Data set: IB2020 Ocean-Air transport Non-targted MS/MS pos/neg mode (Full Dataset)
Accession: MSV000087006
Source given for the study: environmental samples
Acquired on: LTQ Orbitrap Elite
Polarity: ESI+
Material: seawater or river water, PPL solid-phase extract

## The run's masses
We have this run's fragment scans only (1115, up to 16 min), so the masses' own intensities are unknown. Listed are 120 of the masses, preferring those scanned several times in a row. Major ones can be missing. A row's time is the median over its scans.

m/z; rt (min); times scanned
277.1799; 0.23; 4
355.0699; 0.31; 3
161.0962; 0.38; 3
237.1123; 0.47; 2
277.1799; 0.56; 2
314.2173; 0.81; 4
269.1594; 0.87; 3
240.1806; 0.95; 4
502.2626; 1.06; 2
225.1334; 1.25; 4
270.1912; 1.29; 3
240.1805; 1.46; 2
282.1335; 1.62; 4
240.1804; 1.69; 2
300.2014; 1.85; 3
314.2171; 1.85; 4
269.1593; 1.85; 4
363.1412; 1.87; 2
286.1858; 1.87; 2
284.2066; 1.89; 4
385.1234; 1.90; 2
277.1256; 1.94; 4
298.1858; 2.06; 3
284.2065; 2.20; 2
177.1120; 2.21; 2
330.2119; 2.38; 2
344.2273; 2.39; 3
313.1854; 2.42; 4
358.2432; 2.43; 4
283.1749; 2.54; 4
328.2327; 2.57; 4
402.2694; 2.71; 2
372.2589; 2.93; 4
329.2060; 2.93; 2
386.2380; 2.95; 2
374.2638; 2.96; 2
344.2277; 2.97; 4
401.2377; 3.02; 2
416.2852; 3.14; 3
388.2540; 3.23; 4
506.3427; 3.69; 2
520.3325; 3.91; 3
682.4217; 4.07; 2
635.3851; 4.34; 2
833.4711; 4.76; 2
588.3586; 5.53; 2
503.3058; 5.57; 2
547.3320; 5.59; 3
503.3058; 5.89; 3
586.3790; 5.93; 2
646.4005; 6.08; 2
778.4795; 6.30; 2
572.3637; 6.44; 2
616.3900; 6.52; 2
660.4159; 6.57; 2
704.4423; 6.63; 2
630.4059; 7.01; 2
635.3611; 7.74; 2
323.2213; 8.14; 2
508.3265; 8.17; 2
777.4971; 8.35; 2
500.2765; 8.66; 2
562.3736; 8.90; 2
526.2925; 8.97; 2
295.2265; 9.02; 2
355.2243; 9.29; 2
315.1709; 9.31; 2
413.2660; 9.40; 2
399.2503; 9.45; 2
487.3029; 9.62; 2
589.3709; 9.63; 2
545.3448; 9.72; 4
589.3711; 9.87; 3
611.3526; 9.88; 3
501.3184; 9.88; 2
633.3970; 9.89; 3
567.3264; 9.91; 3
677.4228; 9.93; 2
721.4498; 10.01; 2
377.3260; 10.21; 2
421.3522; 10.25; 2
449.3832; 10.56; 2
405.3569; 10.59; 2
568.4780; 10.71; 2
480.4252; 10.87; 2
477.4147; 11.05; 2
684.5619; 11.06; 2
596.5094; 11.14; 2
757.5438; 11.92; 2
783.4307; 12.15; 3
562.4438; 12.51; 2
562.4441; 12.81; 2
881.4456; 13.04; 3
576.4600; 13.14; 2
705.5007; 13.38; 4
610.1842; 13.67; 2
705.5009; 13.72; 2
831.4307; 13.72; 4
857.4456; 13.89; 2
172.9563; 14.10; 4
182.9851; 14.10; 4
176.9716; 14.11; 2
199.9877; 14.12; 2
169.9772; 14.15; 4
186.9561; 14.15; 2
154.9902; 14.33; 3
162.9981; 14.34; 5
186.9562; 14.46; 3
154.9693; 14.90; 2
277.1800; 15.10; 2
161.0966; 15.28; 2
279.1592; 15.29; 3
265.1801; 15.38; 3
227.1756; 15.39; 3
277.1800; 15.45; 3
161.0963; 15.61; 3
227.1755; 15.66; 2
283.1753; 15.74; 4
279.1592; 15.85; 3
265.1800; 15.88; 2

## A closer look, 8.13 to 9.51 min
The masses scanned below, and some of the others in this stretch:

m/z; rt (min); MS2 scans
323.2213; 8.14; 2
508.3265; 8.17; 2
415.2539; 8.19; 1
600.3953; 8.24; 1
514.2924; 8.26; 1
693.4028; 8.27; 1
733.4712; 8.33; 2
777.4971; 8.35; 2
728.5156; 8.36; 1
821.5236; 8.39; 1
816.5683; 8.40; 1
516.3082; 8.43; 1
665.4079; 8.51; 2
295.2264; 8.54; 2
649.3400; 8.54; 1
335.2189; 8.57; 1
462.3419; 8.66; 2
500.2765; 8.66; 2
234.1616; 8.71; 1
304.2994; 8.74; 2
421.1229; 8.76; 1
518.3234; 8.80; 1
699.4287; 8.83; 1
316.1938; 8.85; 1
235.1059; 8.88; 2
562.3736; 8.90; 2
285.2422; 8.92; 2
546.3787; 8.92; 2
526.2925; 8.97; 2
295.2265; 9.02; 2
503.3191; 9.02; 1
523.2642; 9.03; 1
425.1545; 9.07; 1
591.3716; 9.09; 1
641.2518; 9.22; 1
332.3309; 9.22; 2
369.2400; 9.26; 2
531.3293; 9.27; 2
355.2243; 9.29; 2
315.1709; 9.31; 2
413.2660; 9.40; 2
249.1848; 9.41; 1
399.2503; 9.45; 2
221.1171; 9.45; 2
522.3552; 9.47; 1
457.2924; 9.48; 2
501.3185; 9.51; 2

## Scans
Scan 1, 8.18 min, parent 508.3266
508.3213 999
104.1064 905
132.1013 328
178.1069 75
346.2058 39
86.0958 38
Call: [M+H]+ of C28H45NO7; probably CCC=CCC=CCC=CCC=CCC=CCC(=O)OCC(O)COC(OCC[N+](C)(C)C)C(=O)[O-] or a near isomer.
Peak formulas, by exact mass:
  m/z 86.0958 C5H12N+
  m/z 104.1064 C5H14NO+
  m/z 132.1013 C6H14NO2+
  m/z 178.1069 C7H16NO4+
  m/z 508.3213 C28H46NO7+ precursor

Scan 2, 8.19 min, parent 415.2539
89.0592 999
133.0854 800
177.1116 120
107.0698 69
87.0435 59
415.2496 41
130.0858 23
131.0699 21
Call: Tentatively Nonaethylene glycol, OCCOCCOCCOCCOCCOCCOCCOCCOCCO (C18H38O10, [M+H]+). Likely class: Organooxygen compounds.
Structure candidates for C18H38O10 [M+H]+, most likely first:
  Nonaethylene glycol, OCCOCCOCCOCCOCCOCCOCCOCCOCCO, p=59%
  none of these, p=41%
Peak formulas, by exact mass:
  m/z 87.0435 C4H7O2+
  m/z 89.0592 C4H9O2+
  m/z 107.0698 C4H11O3+
  m/z 177.1116 C8H17O4+
  m/z 415.2496 C18H39O10+ precursor

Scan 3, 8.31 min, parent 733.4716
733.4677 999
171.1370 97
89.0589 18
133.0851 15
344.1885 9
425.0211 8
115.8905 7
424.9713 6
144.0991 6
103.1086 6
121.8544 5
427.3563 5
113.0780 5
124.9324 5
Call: Low-mass fragments fit 171.1370 C10H19O2+, 89.0589 C4H9O2+. Possible markers: 89.0589 (polyethylene glycol unit).

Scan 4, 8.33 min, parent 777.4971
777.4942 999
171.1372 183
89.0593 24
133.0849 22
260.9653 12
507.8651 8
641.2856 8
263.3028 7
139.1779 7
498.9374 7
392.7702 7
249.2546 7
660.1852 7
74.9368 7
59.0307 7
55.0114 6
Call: Low-mass fragments fit 171.1372 C10H19O2+, 89.0593 C4H9O2+.

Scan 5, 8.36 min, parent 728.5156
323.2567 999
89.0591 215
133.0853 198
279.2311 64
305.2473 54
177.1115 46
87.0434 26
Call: Tentative composition C36H74NO13+. The call may need more than this one scan.
Structure candidates for C36H70O13 [M+NH4]+, most likely first:
  CCCCCCCCCC(=O)OCCOCCOCCOCCOCCOCCOCCOCCOCCOCCOC(=O)CCCCC, p=10%
  CCCCC(CC)C(=O)OCCOCCOCCOCCOCCOCCOCCOCCOCCOCCOC(=O)C(CC)CCCC, p=7%
  CCCCCCCC(=O)OCCOCCOCCOCCOCCOCCOCCOCCOCCOCCOC(=O)C(CC)CCCC, p=4%
  none of these, p=79%
Peak formulas, by exact mass:
  m/z 89.0591 C4H9O2+
  m/z 177.1115 C8H17O4+
  m/z 279.2311 C18H31O2+
  m/z 323.2567 C20H35O3+

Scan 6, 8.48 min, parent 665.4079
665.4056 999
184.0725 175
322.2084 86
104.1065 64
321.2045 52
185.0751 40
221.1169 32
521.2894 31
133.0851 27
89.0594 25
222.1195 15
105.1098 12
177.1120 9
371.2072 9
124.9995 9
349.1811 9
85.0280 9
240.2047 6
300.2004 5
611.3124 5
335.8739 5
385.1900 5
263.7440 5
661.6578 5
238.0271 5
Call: Low-mass fragments fit 104.1065 C5H14NO+, 89.0594 C4H9O2+. Possible markers: 104.1065 (choline).

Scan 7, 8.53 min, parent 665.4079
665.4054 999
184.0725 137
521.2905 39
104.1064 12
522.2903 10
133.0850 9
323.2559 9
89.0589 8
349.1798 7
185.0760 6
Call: Low-mass fragments fit 104.1064 C5H14NO+, 89.0589 C4H9O2+.

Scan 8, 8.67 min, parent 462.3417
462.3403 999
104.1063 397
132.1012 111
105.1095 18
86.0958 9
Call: Tentatively LDGCC 14:0, CCCCCCCCCCCCCC(=O)OCC(O)COC(OCC[N+](C)(C)C)C(=O)[O-] or a related isomer (C24H47NO7, [M+H]+).
Peak formulas, by exact mass:
  m/z 104.1063 C5H14NO+
  m/z 132.1012 C6H14NO2+
  m/z 462.3403 C24H48NO7+ precursor

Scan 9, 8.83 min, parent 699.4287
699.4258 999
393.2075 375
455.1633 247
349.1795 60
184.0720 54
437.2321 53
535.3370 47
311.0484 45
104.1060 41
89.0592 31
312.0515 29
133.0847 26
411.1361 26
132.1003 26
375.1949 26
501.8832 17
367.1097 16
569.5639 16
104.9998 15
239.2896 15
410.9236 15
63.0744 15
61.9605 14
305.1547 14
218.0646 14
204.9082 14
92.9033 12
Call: Low-mass fragments fit 104.1060 C5H14NO+, 89.0592 C4H9O2+. Formula candidates: C42H56FN4O4+ 0.18.

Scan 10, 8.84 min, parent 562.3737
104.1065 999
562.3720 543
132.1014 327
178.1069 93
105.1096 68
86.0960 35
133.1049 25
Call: Tentatively LDGCC 22:6, CCC=CCC=CCC=CCC=CCC=CCC=CCCC(=O)OCC(O)COC(OCC[N+](C)(C)C)C(=O)[O-] or a related isomer (C32H51NO7, [M+H]+).
Peak formulas, by exact mass:
  m/z 104.1065 C5H14NO+
  m/z 132.1014 C6H14NO2+
  m/z 178.1069 C7H16NO4+
  m/z 562.3720 C32H52NO7+ precursor

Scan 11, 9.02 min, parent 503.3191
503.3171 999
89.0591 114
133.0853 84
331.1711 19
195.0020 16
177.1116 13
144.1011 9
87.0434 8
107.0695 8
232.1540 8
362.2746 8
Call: Low-mass fragments fit 144.1011 C7H14NO2+, 107.0695 C4H11O3+, 89.0591 C4H9O2+, 87.0434 C4H7O2+. Possible markers: 89.0591 (polyethylene glycol unit).

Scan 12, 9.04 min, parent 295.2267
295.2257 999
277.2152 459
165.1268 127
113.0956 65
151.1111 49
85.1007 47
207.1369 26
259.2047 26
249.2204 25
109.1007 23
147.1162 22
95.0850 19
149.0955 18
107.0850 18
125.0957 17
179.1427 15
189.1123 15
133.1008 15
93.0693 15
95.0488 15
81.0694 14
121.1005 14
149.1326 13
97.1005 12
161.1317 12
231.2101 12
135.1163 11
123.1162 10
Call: A weak lead: FA 18:3;O, C18H30O3, [M+H]+.
Peak formulas, by exact mass:
  m/z 85.1007 C6H13+
  m/z 95.0850 C7H11+
  m/z 109.1007 C8H13+
  m/z 113.0956 C7H13O+
  m/z 147.1162 C11H15+
  m/z 151.1111 C10H15O+
  m/z 165.1268 C11H17O+
  m/z 207.1369 C13H19O2+
  m/z 249.2204 C17H29O+
  m/z 259.2047 C18H27O+
  m/z 277.2152 C18H29O2+
  m/z 295.2257 C18H31O3+ precursor

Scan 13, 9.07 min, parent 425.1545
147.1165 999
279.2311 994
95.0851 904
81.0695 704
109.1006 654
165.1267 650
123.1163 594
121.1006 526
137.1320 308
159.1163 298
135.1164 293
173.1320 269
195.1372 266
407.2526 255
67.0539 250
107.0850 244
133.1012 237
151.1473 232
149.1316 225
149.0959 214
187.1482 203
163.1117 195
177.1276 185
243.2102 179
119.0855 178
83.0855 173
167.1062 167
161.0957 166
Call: Low-mass fragments fit 173.1320 C13H17+, 167.1062 C10H15O2+, 165.1267 C11H17O+, 159.1163 C12H15+, 151.1473 C11H19+, 149.1316 C11H17+, 147.1165 C11H15+, 137.1320 C10H17+, 135.1164 C10H15+, 123.1163 C9H15+, 121.1006 C9H13+, 109.1006 C8H13+, 107.0850 C8H11+, 95.0851 C7H11+, 83.0855 C6H11+, 81.0695 C6H9+, 67.0539 C5H7+.

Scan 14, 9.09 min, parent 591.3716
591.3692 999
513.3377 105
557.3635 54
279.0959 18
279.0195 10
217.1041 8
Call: Tentatively CCCCCCCCCC(=O)OCCOCCOCCOCCOCCOCCOCCOCCOCCO (C28H56O11, [M+Na]+). Another ion of the same compound would help confirm this.
Peak formulas, by exact mass:
  m/z 217.1041 C8H18NaO5+
  m/z 513.3377 C26H50NaO8+
  m/z 591.3692 C28H56NaO11+ precursor

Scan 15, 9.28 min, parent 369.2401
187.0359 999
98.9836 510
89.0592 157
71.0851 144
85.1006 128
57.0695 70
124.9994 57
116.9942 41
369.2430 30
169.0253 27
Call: Likely formula C17H37O6P ([M+H]+, ion C17H38O6P+). Likely class: Organic phosphoric acids and derivatives.
Structure candidates for C17H37O6P [M+H]+, most likely first:
  2-(2-tridecoxyethoxy)ethyl dihydrogen phosphate, CCCCCCCCCCCCCOCCOCCOP(=O)(O)O, p=23%
  2-[2-(11-methyldodecoxy)ethoxy]ethyl dihydrogen phosphate, CC(C)CCCCCCCCCCOCCOCCOP(=O)(O)O, p=13%
  none of these, p=64%
Peak formulas, by exact mass:
  m/z 57.0695 C4H9+
  m/z 71.0851 C5H11+
  m/z 85.1006 C6H13+
  m/z 89.0592 C4H9O2+
  m/z 98.9836 H4O4P+
  m/z 124.9994 C2H6O4P+
  m/z 187.0359 C4H12O6P+

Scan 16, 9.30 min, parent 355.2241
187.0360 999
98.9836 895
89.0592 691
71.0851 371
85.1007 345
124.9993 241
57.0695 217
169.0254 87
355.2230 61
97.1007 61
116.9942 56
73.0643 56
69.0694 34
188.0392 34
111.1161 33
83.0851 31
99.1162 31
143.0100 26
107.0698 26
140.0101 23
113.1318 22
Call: Likely formula C16H35O6P ([M+H]+, ion C16H36O6P+). Likely class: Organic phosphoric acids and derivatives.
Structure candidates for C16H35O6P [M+H]+, most likely first:
  2-(2-dodecoxyethoxy)ethyl dihydrogen phosphate, CCCCCCCCCCCCOCCOCCOP(=O)(O)O, p=46%
  none of these, p=54%
Peak formulas, by exact mass:
  m/z 57.0695 C4H9+
  m/z 71.0851 C5H11+
  m/z 73.0643 C4H9O+
  m/z 85.1007 C6H13+
  m/z 89.0592 C4H9O2+
  m/z 97.1007 C7H13+
  m/z 98.9836 H4O4P+
  m/z 124.9993 C2H6O4P+
  m/z 169.0254 C4H10O5P+
  m/z 187.0360 C4H12O6P+
  m/z 355.2230 C16H36O6P+ precursor

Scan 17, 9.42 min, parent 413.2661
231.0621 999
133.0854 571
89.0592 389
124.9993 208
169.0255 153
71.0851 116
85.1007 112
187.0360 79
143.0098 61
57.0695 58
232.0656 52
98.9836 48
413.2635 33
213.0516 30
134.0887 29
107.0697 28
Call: Tentatively 2-[2-(2-tridecoxyethoxy)ethoxy]ethyl dihydrogen phosphate, CCCCCCCCCCCCCOCCOCCOCCOP(=O)(O)O or a related isomer (C19H41O7P, [M+H]+). Likely class: Organic phosphoric acids and derivatives.
Structure candidates for C19H41O7P [M+H]+, most likely first:
  2-[2-(2-tridecoxyethoxy)ethoxy]ethyl dihydrogen phosphate, CCCCCCCCCCCCCOCCOCCOCCOP(=O)(O)O, p=37%
  CC(C)CCCCCCCCCCOCCOCCOCCOP(=O)(O)O, p=23%
  CCCCCCCCCCCCCOP(=O)(O)OCCOCCOCCO, p=3%
  none of these, p=37%
Peak formulas, by exact mass:
  m/z 57.0695 C4H9+
  m/z 71.0851 C5H11+
  m/z 85.1007 C6H13+
  m/z 89.0592 C4H9O2+
  m/z 98.9836 H4O4P+
  m/z 124.9993 C2H6O4P+
  m/z 143.0098 C2H8O5P+
  m/z 169.0255 C4H10O5P+
  m/z 187.0360 C4H12O6P+
  m/z 231.0621 C6H16O7P+
  m/z 413.2635 C19H42O7P+ precursor

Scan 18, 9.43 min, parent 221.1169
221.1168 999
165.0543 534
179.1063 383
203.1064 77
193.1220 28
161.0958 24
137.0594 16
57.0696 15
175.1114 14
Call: Likely formula C13H16O3 ([M+H]+, ion C13H17O3+).
Peak formulas, by exact mass:
  m/z 161.0958 C11H13O+
  m/z 165.0543 C9H9O3+
  m/z 179.1063 C11H15O2+
  m/z 193.1220 C12H17O2+
  m/z 203.1064 C13H15O2+
  m/z 221.1168 C13H17O3+ precursor

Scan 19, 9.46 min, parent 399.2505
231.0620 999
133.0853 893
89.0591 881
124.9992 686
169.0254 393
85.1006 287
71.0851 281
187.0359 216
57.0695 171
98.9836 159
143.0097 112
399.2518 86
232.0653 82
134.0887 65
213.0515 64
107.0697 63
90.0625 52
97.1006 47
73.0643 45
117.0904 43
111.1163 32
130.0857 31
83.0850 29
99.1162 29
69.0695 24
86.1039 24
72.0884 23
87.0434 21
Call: Tentatively 2-[2-(2-dodecoxyethoxy)ethoxy]ethyl dihydrogen phosphate, CCCCCCCCCCCCOCCOCCOCCOP(=O)(O)O or a related isomer (C18H39O7P, [M+H]+). Likely class: Organic phosphoric acids and derivatives.
Structure candidates for C18H39O7P [M+H]+, most likely first:
  2-[2-(2-dodecoxyethoxy)ethoxy]ethyl dihydrogen phosphate, CCCCCCCCCCCCOCCOCCOCCOP(=O)(O)O, p=39%
  none of these, p=61%
Peak formulas, by exact mass:
  m/z 57.0695 C4H9+
  m/z 71.0851 C5H11+
  m/z 73.0643 C4H9O+
  m/z 85.1006 C6H13+
  m/z 89.0591 C4H9O2+
  m/z 97.1006 C7H13+
  m/z 98.9836 H4O4P+
  m/z 107.0697 C4H11O3+
  m/z 117.0904 C6H13O2+
  m/z 124.9992 C2H6O4P+
  m/z 143.0097 C2H8O5P+
  m/z 169.0254 C4H10O5P+
  m/z 187.0359 C4H12O6P+
  m/z 213.0515 C6H14O6P+
  m/z 231.0620 C6H16O7P+
  m/z 399.2518 C18H40O7P+ precursor

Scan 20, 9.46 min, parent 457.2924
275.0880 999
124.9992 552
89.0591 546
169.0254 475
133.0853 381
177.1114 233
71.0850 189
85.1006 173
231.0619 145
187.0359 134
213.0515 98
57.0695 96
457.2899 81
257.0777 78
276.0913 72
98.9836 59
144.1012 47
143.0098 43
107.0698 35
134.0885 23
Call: Tentatively CCCCCCCCCCCCCOCCOCCOCCOCCOP(=O)(O)O or a related isomer (C21H45O8P, [M+H]+). Likely class: Organic phosphoric acids and derivatives.
Structure candidates for C21H45O8P [M+H]+, most likely first:
  CCCCCCCCCCCCCOCCOCCOCCOCCOP(=O)(O)O, p=32%
  CC(C)CCCCCCCCCCOCCOCCOCCOCCOP(=O)(O)O (in silico), p=3%
  none of these, p=65%
Peak formulas, by exact mass:
  m/z 57.0695 C4H9+
  m/z 71.0850 C5H11+
  m/z 85.1006 C6H13+
  m/z 89.0591 C4H9O2+
  m/z 98.9836 H4O4P+
  m/z 124.9992 C2H6O4P+
  m/z 143.0098 C2H8O5P+
  m/z 169.0254 C4H10O5P+
  m/z 177.1114 C8H17O4+
  m/z 187.0359 C4H12O6P+
  m/z 213.0515 C6H14O6P+
  m/z 231.0619 C6H16O7P+
  m/z 257.0777 C8H18O7P+
  m/z 275.0880 C8H20O8P+
  m/z 457.2899 C21H46O8P+ precursor

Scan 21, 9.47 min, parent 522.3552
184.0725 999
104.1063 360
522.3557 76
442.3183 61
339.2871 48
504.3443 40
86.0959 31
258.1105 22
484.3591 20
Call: Lipid: LPC 18:1 (C26H52NO7P, [M+H]+). Double-bond position and branching are not determined.
Peak formulas, by exact mass:
  m/z 104.1063 C5H14NO+
  m/z 184.0725 C5H15NO4P+
  m/z 339.2871 C21H39O3+
  m/z 522.3557 C26H53NO7P+ precursor

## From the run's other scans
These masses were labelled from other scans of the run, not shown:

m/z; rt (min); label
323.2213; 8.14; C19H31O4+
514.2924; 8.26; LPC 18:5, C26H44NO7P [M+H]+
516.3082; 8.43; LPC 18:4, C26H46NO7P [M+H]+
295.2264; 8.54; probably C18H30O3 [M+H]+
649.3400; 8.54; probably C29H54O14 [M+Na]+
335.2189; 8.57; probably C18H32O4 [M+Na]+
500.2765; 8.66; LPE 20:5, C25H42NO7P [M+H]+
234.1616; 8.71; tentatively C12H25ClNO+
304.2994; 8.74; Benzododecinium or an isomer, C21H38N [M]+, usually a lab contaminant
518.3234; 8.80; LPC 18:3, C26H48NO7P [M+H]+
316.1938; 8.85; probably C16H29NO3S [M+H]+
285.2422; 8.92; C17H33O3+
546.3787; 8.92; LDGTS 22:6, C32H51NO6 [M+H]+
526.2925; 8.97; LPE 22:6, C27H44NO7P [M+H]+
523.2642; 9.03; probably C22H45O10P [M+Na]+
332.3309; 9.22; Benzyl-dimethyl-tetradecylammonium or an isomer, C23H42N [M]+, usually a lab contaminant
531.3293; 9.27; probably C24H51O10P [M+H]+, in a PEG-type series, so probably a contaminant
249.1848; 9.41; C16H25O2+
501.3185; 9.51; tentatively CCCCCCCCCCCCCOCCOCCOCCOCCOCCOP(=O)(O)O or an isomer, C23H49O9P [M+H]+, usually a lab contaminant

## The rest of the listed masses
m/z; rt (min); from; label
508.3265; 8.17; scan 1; likely CCC=CCC=CCC=CCC=CCC=CCC(=O)OCC(O)COC(OCC[N+](C)(C)C)C(=O)[O-] or an isomer, C28H45NO7 [M+H]+
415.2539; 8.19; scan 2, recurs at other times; tentatively Nonaethylene glycol, C18H38O10 [M+H]+, usually a lab contaminant (perhaps background, or a peak's tail)
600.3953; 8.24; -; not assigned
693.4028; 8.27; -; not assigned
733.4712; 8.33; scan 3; not assigned
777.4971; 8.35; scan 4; not assigned
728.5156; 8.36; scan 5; tentatively C36H74NO13+
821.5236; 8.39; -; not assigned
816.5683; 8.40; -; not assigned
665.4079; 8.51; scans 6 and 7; not assigned
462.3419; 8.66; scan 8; tentatively LDGCC 14:0 or an isomer, C24H47NO7 [M+H]+
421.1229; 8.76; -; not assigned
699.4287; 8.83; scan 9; not assigned
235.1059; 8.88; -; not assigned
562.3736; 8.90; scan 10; tentatively LDGCC 22:6 or an isomer, C32H51NO7 [M+H]+
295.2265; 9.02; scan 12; tentatively FA 18:3;O, C18H30O3 [M+H]+
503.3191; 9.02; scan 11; not assigned
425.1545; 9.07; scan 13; not assigned
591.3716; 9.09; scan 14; tentatively CCCCCCCCCC(=O)OCCOCCOCCOCCOCCOCCOCCOCCOCCO, C28H56O11 [M+Na]+, usually a lab contaminant
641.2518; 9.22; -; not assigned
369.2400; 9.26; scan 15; probably C17H37O6P [M+H]+, in a PEG-type series, so probably a contaminant
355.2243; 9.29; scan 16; probably C16H35O6P [M+H]+, in a PEG-type series, so probably a contaminant
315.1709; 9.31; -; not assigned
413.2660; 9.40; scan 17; tentatively 2-[2-(2-tridecoxyethoxy)ethoxy]ethyl dihydrogen phosphate or an isomer, C19H41O7P [M+H]+, usually a lab contaminant
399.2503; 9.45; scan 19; tentatively 2-[2-(2-dodecoxyethoxy)ethoxy]ethyl dihydrogen phosphate or an isomer, C18H39O7P [M+H]+, usually a lab contaminant
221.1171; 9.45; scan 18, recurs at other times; probably C13H16O3 [M+H]+ (perhaps background, or a peak's tail)
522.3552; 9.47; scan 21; LPC 18:1, C26H52NO7P [M+H]+
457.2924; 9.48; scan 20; tentatively CCCCCCCCCCCCCOCCOCCOCCOCCOP(=O)(O)O or an isomer, C21H45O8P [M+H]+, usually a lab contaminant